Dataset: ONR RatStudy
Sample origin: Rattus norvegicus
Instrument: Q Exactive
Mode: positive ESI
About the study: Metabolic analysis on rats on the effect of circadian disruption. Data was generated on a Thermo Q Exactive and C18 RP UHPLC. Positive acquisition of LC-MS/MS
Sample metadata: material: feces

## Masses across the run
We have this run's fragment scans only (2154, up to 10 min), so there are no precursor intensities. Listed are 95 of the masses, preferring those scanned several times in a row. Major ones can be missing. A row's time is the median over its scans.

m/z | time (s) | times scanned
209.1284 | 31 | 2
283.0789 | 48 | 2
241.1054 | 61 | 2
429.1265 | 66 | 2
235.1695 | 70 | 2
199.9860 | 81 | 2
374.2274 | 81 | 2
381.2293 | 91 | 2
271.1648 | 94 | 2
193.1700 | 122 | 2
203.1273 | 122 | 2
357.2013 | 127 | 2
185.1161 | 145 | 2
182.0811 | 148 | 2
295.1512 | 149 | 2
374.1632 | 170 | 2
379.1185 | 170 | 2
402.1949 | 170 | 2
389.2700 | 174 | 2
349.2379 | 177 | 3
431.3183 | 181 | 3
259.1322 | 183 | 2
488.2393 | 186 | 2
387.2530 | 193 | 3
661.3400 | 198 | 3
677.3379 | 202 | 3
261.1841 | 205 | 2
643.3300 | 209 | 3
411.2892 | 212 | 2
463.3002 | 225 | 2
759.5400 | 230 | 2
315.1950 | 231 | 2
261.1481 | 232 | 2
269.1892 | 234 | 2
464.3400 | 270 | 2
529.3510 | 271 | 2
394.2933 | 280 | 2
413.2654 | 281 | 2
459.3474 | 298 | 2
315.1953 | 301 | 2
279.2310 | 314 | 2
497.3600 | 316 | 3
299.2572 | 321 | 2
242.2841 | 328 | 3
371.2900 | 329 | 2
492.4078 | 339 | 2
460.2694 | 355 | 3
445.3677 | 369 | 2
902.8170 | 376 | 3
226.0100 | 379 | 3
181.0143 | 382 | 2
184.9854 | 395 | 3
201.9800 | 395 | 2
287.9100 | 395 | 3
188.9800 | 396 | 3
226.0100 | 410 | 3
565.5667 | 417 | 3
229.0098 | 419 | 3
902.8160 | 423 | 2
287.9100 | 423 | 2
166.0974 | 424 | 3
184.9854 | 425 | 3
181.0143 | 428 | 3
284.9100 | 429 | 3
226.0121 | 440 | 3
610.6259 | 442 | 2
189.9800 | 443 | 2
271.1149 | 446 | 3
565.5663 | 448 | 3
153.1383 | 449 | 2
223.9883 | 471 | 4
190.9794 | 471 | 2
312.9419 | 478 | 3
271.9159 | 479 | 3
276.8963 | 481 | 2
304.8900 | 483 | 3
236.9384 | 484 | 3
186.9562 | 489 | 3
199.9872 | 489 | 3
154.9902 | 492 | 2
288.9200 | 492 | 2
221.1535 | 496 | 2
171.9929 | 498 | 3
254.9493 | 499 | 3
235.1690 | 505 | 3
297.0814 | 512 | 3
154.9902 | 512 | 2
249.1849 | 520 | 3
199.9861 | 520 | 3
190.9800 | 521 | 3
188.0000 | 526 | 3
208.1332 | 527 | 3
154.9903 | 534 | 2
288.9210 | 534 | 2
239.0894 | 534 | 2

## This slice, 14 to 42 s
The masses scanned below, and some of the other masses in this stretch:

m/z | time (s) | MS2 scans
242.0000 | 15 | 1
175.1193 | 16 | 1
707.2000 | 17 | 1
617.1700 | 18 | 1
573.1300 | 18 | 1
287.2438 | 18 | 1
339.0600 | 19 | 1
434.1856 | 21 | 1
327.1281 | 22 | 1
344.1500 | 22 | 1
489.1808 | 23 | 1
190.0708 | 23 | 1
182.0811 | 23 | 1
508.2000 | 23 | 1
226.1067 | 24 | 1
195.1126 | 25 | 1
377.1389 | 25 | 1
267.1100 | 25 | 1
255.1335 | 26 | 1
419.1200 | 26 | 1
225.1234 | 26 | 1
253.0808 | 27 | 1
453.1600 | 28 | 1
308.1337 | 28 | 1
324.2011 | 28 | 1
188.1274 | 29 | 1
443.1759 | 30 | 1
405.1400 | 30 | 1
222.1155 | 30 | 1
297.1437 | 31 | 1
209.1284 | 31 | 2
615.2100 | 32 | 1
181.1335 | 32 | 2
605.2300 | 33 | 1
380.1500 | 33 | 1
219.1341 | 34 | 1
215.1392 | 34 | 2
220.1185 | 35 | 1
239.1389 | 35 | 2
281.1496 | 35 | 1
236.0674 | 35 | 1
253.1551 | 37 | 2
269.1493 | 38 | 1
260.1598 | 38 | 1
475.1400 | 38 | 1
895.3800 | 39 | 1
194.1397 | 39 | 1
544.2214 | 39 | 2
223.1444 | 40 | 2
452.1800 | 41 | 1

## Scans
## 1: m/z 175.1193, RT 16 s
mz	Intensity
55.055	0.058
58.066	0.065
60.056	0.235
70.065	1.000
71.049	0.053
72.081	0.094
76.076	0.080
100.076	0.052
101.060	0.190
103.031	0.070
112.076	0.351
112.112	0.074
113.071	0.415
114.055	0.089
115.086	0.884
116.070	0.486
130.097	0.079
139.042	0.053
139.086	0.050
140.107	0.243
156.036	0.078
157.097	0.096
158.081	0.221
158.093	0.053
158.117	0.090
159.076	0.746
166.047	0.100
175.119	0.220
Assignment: The ion is C6H15N4O2+. May be an in-source fragment.
Peak assignments:
- 55.055: C4H7+
- 58.066: C3H8N+
- 70.065: C4H8N+
- 71.049: C4H7O+
- 72.081: C4H10N+
- 76.076: C3H10NO+ (loss of C3H5N3O)
- 100.076: C5H10NO+ (loss of CH5N3O)
- 113.071: C5H9N2O+ (loss of CH6N2O)
- 114.055: C5H8NO2+ (loss of CH7N3)
- 115.086: C5H11N2O+ (loss of CH4N2O)
- 116.070: C5H10NO2+ (loss of CH5N3)
- 130.097: C5H12N3O+ (loss of CH3NO)
- 158.093: C6H12N3O2+ (loss of NH3)
- 175.119: precursor

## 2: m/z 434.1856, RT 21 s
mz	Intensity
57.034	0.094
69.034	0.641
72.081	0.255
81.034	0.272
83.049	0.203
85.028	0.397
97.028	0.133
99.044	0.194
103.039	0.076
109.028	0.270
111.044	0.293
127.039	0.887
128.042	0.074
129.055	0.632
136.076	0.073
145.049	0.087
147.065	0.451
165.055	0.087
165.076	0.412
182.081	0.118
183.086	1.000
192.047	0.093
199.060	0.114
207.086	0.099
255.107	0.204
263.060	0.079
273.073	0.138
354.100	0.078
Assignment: The ion is C15H32NO13+.
Peak assignments:
- 57.034: C3H5O+
- 69.034: C4H5O+
- 81.034: C5H5O+
- 83.049: C5H7O+
- 85.028: C4H5O2+
- 97.028: C5H5O2+
- 99.044: C5H7O2+
- 103.039: C4H7O3+
- 109.028: C6H5O2+
- 111.044: C6H7O2+
- 127.039: C6H7O3+
- 129.055: C6H9O3+
- 145.049: C6H9O4+
- 147.065: C6H11O4+
- 165.055: C9H9O3+
- 165.076: C6H13O5+
- 182.081: C9H12NO3+
- 183.086: C6H15O6+
- 199.060: C9H11O5+
- 207.086: C8H15O6+
- 255.107: C9H19O8+
- 263.060: C6H15O11+

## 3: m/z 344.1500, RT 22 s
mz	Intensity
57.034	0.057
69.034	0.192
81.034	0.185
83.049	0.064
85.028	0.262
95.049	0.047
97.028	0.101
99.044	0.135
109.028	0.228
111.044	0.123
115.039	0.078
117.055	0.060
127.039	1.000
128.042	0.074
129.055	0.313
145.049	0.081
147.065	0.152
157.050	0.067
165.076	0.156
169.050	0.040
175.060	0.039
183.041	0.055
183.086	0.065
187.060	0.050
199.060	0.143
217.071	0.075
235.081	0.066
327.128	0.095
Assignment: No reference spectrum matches. Candidate ion formulas, none certain: C19H22NO5+, score 0.51. If C19H22NO5+: assigned ions: 199.060 C9H11O5+, 187.060 C8H11O5+, 165.076 C6H13O5+, 157.050 C7H9O4+, 147.065 C6H11O4+, 145.049 C6H9O4+, 129.055 C6H9O3+, 127.039 C6H7O3+, 117.055 C5H9O3+, 115.039 C5H7O3+, 111.044 C6H7O2+, 109.028 C6H5O2+, 99.044 C5H7O2+, 97.028 C5H5O2+, 95.049 C6H7O+, 85.028 C4H5O2+, 83.049 C5H7O+, 81.034 C5H5O+, 69.034 C4H5O+, 57.034 C3H5O+.

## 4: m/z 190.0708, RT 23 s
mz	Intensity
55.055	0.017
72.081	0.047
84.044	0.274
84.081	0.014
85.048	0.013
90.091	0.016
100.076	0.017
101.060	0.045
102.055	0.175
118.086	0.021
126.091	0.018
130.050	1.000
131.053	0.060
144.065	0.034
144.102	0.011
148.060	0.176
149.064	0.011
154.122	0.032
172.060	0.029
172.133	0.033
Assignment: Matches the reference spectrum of N-acetyl-dl-glutamic acid. Formula C7H11NO5, ion [M+H]+, structure CC(=O)NC(CCC(=O)O)C(=O)O. (Organic acids and derivatives > Carboxylic acids and derivatives).
Peak assignments:
- 72.081: C4H10N+
- 84.044: C4H6NO+
- 84.081: C5H10N+
- 101.060: C5H9O2+ (loss of C2H3NO3)
- 102.055: C4H8NO2+ (loss of C3H4O3)
- 118.086: C5H12NO2+ (loss of C2O3)
- 130.050: C5H8NO3+ (*CC(NC(C)=O)C(=O)O)
- 144.065: C6H10NO3+ (loss of CH2O2)
- 148.060: C5H10NO4+ (loss of C2H2O)
- 172.060: C7H10NO4+ (loss of H2O)

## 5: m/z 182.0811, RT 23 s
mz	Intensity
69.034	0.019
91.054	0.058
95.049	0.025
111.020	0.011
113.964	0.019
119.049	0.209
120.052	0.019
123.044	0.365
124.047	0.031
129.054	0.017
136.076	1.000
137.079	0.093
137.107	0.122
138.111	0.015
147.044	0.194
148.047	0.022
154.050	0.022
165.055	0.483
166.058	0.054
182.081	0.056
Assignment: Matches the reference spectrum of Tyrosine. Formula C9H11NO3, ion [M+H]+, structure NC(Cc1ccc(O)cc1)C(=O)O. Class: Carboxylic acids and derivatives.
Peak assignments:
- 91.054: C7H7+ (loss of C2H5NO3)
- 95.049: C6H7O+ (loss of C3H5NO2)
- 119.049: C8H7O+ (loss of CH5NO2)
- 123.044: C7H7O2+ (loss of C2H5NO)
- 136.076: C8H10NO+ (loss of CH2O2)
- 147.044: C9H7O2+ (loss of H2O + NH3)
- 165.055: C9H9O3+ (loss of NH3)
- 182.081: precursor

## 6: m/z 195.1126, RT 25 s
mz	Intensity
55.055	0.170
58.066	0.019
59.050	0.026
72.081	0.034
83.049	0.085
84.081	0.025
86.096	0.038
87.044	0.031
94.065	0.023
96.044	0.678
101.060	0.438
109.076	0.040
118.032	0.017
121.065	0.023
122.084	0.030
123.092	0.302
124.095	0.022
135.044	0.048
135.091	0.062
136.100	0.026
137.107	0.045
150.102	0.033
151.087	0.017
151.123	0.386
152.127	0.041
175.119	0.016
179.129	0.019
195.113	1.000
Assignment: The ion is C10H15N2O2+.
Peak assignments:
- 55.055: C4H7+
- 72.081: C4H10N+
- 83.049: C5H7O+
- 86.096: C5H12N+
- 87.044: C4H7O2+
- 96.044: C5H6NO+ (loss of C5H9NO)
- 101.060: C5H9O2+ (loss of C5H6N2)
- 109.076: C6H9N2+ (loss of C4H6O2)
- 123.092: C7H11N2+ (loss of C3H4O2)
- 135.044: C8H7O2+ (loss of C2H8N2)
- 135.091: C8H11N2+ (loss of C2H4O2)
- 137.107: C8H13N2+ (loss of C2H2O2)
- 151.123: C9H15N2+ (loss of CO2)
- 195.113: precursor

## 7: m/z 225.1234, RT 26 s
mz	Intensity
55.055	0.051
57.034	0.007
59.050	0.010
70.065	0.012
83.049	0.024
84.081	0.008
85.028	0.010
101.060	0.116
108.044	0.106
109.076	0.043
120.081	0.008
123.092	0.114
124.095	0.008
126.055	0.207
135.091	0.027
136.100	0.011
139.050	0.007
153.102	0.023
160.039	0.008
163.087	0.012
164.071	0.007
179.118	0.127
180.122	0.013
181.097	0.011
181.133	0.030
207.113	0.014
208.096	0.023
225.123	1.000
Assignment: The ion is C11H17N2O3+.
Peak assignments:
- 55.055: C4H7+
- 59.050: C3H7O+
- 70.065: C4H8N+
- 83.049: C5H7O+
- 85.028: C4H5O2+
- 101.060: C5H9O2+
- 108.044: C6H6NO+
- 109.076: C6H9N2+
- 123.092: C7H11N2+
- 126.055: C6H8NO2+ (loss of C5H9NO)
- 135.091: C8H11N2+ (loss of C3H6O3)
- 153.102: C8H13N2O+ (loss of C3H4O2)
- 163.087: C9H11N2O+ (loss of C2H6O2)
- 179.118: C10H15N2O+ (loss of CH2O2)
- 181.097: C9H13N2O2+ (loss of C2H4O)
- 181.133: C10H17N2O+ (loss of CO2)
- 207.113: C11H15N2O2+ (loss of H2O)
- 208.096: C11H14NO3+ (loss of NH3)
- 225.123: precursor

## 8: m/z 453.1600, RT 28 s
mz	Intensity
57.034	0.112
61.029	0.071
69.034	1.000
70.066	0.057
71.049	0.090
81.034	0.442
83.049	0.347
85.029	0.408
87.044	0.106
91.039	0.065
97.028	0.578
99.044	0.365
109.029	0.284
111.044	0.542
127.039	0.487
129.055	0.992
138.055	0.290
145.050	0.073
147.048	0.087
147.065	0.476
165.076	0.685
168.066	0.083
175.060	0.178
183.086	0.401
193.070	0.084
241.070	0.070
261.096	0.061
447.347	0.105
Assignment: The ion is C18H29O13+.
Peak assignments:
- 57.034: C3H5O+
- 61.029: C2H5O2+
- 69.034: C4H5O+
- 71.049: C4H7O+
- 81.034: C5H5O+
- 83.049: C5H7O+
- 85.029: C4H5O2+
- 87.044: C4H7O2+
- 91.039: C3H7O3+
- 97.028: C5H5O2+
- 99.044: C5H7O2+
- 109.029: C6H5O2+
- 111.044: C6H7O2+
- 127.039: C6H7O3+
- 129.055: C6H9O3+
- 145.050: C6H9O4+
- 147.065: C6H11O4+
- 165.076: C6H13O5+
- 175.060: C7H11O5+
- 183.086: C6H15O6+
- 193.070: C7H13O6+
- 241.070: C11H13O6+
- 261.096: C11H17O7+

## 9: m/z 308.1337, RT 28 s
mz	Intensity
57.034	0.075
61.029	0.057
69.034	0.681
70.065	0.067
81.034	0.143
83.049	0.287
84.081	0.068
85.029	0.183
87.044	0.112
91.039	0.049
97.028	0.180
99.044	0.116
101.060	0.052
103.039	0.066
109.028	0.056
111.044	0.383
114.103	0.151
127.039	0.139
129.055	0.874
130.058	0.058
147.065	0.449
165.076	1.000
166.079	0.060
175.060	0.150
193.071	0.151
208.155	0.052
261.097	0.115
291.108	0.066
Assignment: Ion formula probably C12H22NO8+.
Peak assignments:
- 57.034: C3H5O+
- 61.029: C2H5O2+
- 69.034: C4H5O+
- 81.034: C5H5O+
- 83.049: C5H7O+
- 85.029: C4H5O2+
- 87.044: C4H7O2+
- 91.039: C3H7O3+
- 97.028: C5H5O2+
- 99.044: C5H7O2+
- 101.060: C5H9O2+
- 103.039: C4H7O3+
- 109.028: C6H5O2+
- 111.044: C6H7O2+
- 127.039: C6H7O3+
- 129.055: C6H9O3+
- 147.065: C6H11O4+
- 165.076: C6H13O5+
- 175.060: C7H11O5+
- 193.071: C7H13O6+
- 208.155: C9H22NO4+ (loss of C3O4)
- 261.097: C11H17O7+ (loss of CH5NO)
- 291.108: C12H19O8+ (loss of NH3)

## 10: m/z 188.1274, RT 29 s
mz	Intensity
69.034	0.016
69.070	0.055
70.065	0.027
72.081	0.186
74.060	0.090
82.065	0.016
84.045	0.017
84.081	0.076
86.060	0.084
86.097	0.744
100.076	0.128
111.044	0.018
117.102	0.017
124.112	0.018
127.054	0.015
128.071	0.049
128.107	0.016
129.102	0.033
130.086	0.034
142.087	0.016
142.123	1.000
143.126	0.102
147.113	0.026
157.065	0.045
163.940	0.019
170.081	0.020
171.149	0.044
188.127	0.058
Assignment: C9H18NO3+; most likely C9H17NO3 as [M+H]+. No structure assigned. Class: Carboxylic acids and derivatives.
Chance of each structure for C9H17NO3 [M+H]+:
- 4-methyl-2-(propanoylamino)pentanoic acid, CCC(=O)NC(CC(C)C)C(=O)O (5%)
- 4-methyl-2-(2-oxopropylamino)pentanoic acid, CC(=O)CNC(CC(C)C)C(=O)O (5%)
- 3-methyl-2-(propanoylamino)pentanoic acid, CCC(=O)NC(C(=O)O)C(C)CC (in silico) (4%)
- other (86%)
Peak assignments:
- 69.070: C5H9+
- 72.081: C4H10N+
- 74.060: C3H8NO+
- 84.081: C5H10N+
- 86.060: C4H8NO+
- 86.097: C5H12N+
- 100.076: C5H10NO+ (loss of C4H8O2)
- 128.071: C6H10NO2+ (loss of C3H8O)
- 142.123: C8H16NO+ (loss of CH2O2)
- 188.127: precursor

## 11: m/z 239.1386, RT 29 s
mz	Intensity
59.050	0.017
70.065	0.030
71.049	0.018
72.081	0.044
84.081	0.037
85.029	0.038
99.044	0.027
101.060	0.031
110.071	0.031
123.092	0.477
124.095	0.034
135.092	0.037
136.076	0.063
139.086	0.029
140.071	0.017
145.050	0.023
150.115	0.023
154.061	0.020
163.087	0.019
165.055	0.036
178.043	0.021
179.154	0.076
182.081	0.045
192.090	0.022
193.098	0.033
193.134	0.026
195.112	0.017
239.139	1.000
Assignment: The ion is C12H19N2O3+.
Peak assignments:
- 70.065: C4H8N+
- 72.081: C4H10N+
- 84.081: C5H10N+
- 85.029: C4H5O2+
- 99.044: C5H7O2+
- 101.060: C5H9O2+
- 123.092: C7H11N2+
- 135.092: C8H11N2+
- 136.076: C8H10NO+
- 139.086: C7H11N2O+
- 163.087: C9H11N2O+ (loss of C3H8O2)
- 165.055: C9H9O3+ (loss of C3H10N2)
- 182.081: C9H12NO3+ (loss of C3H7N)
- 193.098: C10H13N2O2+ (loss of C2H6O)
- 193.134: C11H17N2O+ (loss of CH2O2)
- 239.139: precursor

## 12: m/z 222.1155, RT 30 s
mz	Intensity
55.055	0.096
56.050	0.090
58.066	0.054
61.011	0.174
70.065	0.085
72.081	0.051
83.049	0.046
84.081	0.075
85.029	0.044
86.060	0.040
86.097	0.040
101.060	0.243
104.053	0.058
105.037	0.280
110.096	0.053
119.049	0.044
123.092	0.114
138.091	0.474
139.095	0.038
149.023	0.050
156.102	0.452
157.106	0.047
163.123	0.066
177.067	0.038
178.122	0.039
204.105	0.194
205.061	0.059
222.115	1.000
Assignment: C9H20NO3S+; most likely C9H19NO3S as [M+H]+. No structure assigned.
Peak assignments:
- 55.055: C4H7+
- 56.050: C3H6N+
- 58.066: C3H8N+
- 61.011: C2H5S+
- 70.065: C4H8N+
- 72.081: C4H10N+
- 83.049: C5H7O+
- 84.081: C5H10N+
- 85.029: C4H5O2+
- 86.060: C4H8NO+
- 86.097: C5H12N+
- 101.060: C5H9O2+
- 104.053: C4H10NS+
- 105.037: C4H9OS+
- 110.096: C7H12N+
- 119.049: C8H7O+
- 138.091: C8H12NO+
- 156.102: C8H14NO2+
- 204.105: C9H18NO2S+ (loss of H2O)
- 222.115: precursor

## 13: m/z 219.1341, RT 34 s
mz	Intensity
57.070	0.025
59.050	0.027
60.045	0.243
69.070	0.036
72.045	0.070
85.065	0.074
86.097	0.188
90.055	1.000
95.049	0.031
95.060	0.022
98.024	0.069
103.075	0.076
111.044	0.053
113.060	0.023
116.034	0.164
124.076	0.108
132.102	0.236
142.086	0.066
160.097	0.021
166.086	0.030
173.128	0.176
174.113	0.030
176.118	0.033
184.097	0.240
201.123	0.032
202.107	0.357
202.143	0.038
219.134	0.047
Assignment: C9H19N2O4+; most likely C9H18N2O4 as [M+H]+. No structure assigned. Class: Carboxylic acids and derivatives.
Chance of each structure for C9H18N2O4 [M+H]+:
- Pantothenamide, CC(C)(CO)C(O)C(=O)NCCC(N)=O (47%)
- CC(C)(CN)C(O)C(=O)NCCC(=O)O (4%)
- other (49%)
Peak assignments:
- 60.045: C2H6NO+
- 72.045: C3H6NO+
- 85.065: C5H9O+
- 86.097: C5H12N+
- 90.055: C3H8NO2+
- 98.024: C4H4NO2+
- 103.075: C5H11O2+
- 111.044: C6H7O2+
- 116.034: C4H6NO3+
- 124.076: C7H10NO+
- 132.102: C6H14NO2+ (loss of C3H5NO2)
- 142.086: C7H12NO2+ (loss of C2H7NO2)
- 173.128: C8H17N2O2+ (loss of CH2O2)
- 184.097: C9H14NO3+ (loss of H2O + NH3)
- 202.107: C9H16NO4+ (loss of NH3)
- 219.134: precursor

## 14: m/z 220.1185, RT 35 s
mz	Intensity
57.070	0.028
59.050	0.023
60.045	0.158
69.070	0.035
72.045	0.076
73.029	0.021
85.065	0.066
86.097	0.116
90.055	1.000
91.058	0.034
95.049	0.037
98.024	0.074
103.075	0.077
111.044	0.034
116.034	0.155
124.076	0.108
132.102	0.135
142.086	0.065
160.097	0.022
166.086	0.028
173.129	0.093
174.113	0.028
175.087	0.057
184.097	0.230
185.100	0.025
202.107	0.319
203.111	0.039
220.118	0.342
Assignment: C9H17NO5, seen as [M+H]+. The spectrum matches pantothenic acid, CC(C)(CO)C(O)C(=O)NCCC(=O)O (MSI level 2). Compound class: Organic oxygen compounds > Organooxygen compounds.
Peak assignments:
- 57.070: C4H9+
- 59.050: C3H7O+
- 69.070: C5H9+
- 72.045: C3H6NO+
- 73.029: C3H5O2+
- 85.065: C5H9O+
- 86.097: C5H12N+
- 90.055: C3H8NO2+
- 95.049: C6H7O+
- 98.024: C4H4NO2+
- 103.075: C5H11O2+ (*C(O)C(C)(C)CO)
- 116.034: C4H6NO3+ (*C(=O)NCCC(=O)O)
- 124.076: C7H10NO+
- 142.086: C7H12NO2+ (loss of C2H6O3)
- 160.097: C7H14NO3+ (*CNC(=O)C(O)C(C)(C)CO)
- 166.086: C9H12NO2+ (loss of 3 H2O)
- 174.113: C8H16NO3+ (loss of CH2O2)
- 184.097: C9H14NO3+ (loss of 2 H2O)
- 202.107: C9H16NO4+ (loss of H2O)
- 220.118: precursor

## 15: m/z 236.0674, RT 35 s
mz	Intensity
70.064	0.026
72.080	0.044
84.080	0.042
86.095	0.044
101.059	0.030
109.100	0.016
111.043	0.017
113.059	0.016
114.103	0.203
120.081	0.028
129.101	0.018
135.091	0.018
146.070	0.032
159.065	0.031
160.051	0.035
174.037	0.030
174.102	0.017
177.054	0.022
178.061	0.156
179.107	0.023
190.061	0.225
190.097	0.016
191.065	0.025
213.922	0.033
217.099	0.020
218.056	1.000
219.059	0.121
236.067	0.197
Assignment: C10H10N3O4+; most likely C10H9N3O4 as [M+H]+. No structure assigned.
Peak assignments:
- 178.061: C8H8N3O2+ (loss of C2H2O2)
- 190.061: C9H8N3O2+ (loss of CH2O2)
- 218.056: C10H8N3O3+ (loss of H2O)
- 236.067: precursor

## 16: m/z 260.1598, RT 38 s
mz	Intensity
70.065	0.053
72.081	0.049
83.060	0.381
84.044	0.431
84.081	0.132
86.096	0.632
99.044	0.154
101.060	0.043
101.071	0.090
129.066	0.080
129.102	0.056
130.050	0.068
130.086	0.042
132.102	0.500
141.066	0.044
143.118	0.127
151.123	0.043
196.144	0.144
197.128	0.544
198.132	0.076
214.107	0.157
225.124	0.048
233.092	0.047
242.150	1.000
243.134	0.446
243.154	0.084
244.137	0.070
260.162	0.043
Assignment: C11H22N3O4+; most likely C11H21N3O4 as [M+H]+. No structure assigned. Class: Carboxylic acids and derivatives.
Chance of each structure for C11H21N3O4 [M+H]+:
- Gln-Ile, CCC(C)C(NC(=O)C(N)CCC(N)=O)C(=O)O (10%)
- Gln-Leu, CC(C)CC(NC(=O)C(N)CCC(N)=O)C(=O)O (6%)
- other (84%)
Peak assignments:
- 70.065: C4H8N+
- 72.081: C4H10N+
- 83.060: C4H7N2+
- 84.044: C4H6NO+
- 84.081: C5H10N+
- 86.096: C5H12N+
- 99.044: C5H7O2+
- 101.060: C5H9O2+
- 101.071: C4H9N2O+
- 129.066: C5H9N2O2+
- 129.102: C6H13N2O+
- 130.050: C5H8NO3+
- 130.086: C6H12NO2+
- 132.102: C6H14NO2+
- 141.066: C6H9N2O2+
- 143.118: C7H15N2O+
- 151.123: C9H15N2+
- 196.144: C10H18N3O+ (loss of CH2O2 + H2O)
- 197.128: C10H17N2O2+ (loss of CH5NO2)
- 214.107: C10H16NO4+ (loss of CH6N2)
- 225.124: C11H17N2O3+ (loss of H2O + NH3)
- 242.150: C11H20N3O3+ (loss of H2O)
- 243.134: C11H19N2O4+ (loss of NH3)
- 260.162: precursor

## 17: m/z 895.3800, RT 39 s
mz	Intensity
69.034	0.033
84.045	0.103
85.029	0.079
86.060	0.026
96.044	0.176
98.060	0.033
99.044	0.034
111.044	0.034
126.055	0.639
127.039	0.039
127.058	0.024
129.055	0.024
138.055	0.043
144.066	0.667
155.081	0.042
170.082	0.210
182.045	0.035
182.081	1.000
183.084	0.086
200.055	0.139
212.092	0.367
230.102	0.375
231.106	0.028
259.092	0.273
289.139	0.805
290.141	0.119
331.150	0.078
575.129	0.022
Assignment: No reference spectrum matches. No formula scored well. Fragments with one fitting formula: 170.082 C8H12NO3+, 144.066 C6H10NO3+, 85.029 C4H5O2+, 84.045 C4H6NO+.

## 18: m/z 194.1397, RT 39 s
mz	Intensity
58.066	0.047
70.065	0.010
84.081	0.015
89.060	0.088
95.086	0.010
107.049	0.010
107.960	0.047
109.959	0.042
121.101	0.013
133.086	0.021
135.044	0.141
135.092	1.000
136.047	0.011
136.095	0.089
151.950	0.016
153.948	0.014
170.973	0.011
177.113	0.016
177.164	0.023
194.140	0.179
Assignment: C9H16N5+; most likely C9H15N5 as [M+H]+. No structure assigned.
Peak assignments:
- 58.066: C3H8N+
- 135.092: C8H11N2+ (loss of CH5N3)
- 194.140: precursor

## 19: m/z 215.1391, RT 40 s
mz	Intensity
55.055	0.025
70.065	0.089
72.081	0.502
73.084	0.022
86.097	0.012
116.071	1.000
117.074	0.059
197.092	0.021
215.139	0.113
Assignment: Neutral formula C10H18N2O3 ([M+H]+); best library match Valylproline, SMILES NC(C(=O)N1CCCC1C(=O)O)C(C)C. Compound class: Organic acids and derivatives > Carboxylic acids and derivatives.
Peak assignments:
- 55.055: C4H7+
- 70.065: C4H8N+ pyrrolinium (proline/pyrrolidine immonium)
- 72.081: C4H10N+ valine immonium
- 86.097: C5H12N+
- 116.071: C5H10NO2+ (*N1CCCC1C(=O)O)
- 215.139: precursor

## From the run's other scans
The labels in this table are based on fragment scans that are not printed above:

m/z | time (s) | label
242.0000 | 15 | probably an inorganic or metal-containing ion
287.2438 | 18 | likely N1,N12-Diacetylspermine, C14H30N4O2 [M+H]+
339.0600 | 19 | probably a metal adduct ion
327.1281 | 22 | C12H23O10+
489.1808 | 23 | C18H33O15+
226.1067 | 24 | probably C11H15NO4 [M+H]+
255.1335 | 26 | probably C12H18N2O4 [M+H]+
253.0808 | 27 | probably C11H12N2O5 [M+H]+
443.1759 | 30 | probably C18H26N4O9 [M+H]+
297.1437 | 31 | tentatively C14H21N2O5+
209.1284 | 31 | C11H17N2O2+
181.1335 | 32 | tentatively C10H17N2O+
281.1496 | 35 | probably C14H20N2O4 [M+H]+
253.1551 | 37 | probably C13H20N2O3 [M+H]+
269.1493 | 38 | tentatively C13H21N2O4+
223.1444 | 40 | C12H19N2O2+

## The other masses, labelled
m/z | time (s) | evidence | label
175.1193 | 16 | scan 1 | C6H15N4O2+
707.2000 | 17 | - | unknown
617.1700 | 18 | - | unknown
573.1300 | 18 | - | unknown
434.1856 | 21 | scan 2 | C15H32NO13+
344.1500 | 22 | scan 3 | unknown
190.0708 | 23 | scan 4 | putatively N-acetyl-dl-glutamic acid, C7H11NO5 [M+H]+
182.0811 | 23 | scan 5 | putatively Tyrosine, C9H11NO3 [M+H]+
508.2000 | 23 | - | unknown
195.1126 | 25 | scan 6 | C10H15N2O2+
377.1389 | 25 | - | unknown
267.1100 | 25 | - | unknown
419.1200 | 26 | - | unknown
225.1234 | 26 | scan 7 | C11H17N2O3+
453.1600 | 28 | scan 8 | C18H29O13+
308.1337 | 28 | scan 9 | tentatively C12H22NO8+
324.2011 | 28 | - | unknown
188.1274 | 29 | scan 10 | probably C9H17NO3 [M+H]+
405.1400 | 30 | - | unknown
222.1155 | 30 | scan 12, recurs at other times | probably C9H19NO3S [M+H]+ (perhaps background, or a peak's tail)
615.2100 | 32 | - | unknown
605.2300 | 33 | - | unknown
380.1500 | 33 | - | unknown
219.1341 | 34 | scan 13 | probably C9H18N2O4 [M+H]+
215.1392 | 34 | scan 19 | putatively Valylproline, C10H18N2O3 [M+H]+
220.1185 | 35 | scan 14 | putatively pantothenic acid, C9H17NO5 [M+H]+
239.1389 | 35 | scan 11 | C12H19N2O3+
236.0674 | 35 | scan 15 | probably C10H9N3O4 [M+H]+
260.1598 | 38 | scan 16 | probably C11H21N3O4 [M+H]+
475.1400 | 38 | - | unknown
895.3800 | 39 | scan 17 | unknown
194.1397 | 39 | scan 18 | probably C9H15N5 [M+H]+
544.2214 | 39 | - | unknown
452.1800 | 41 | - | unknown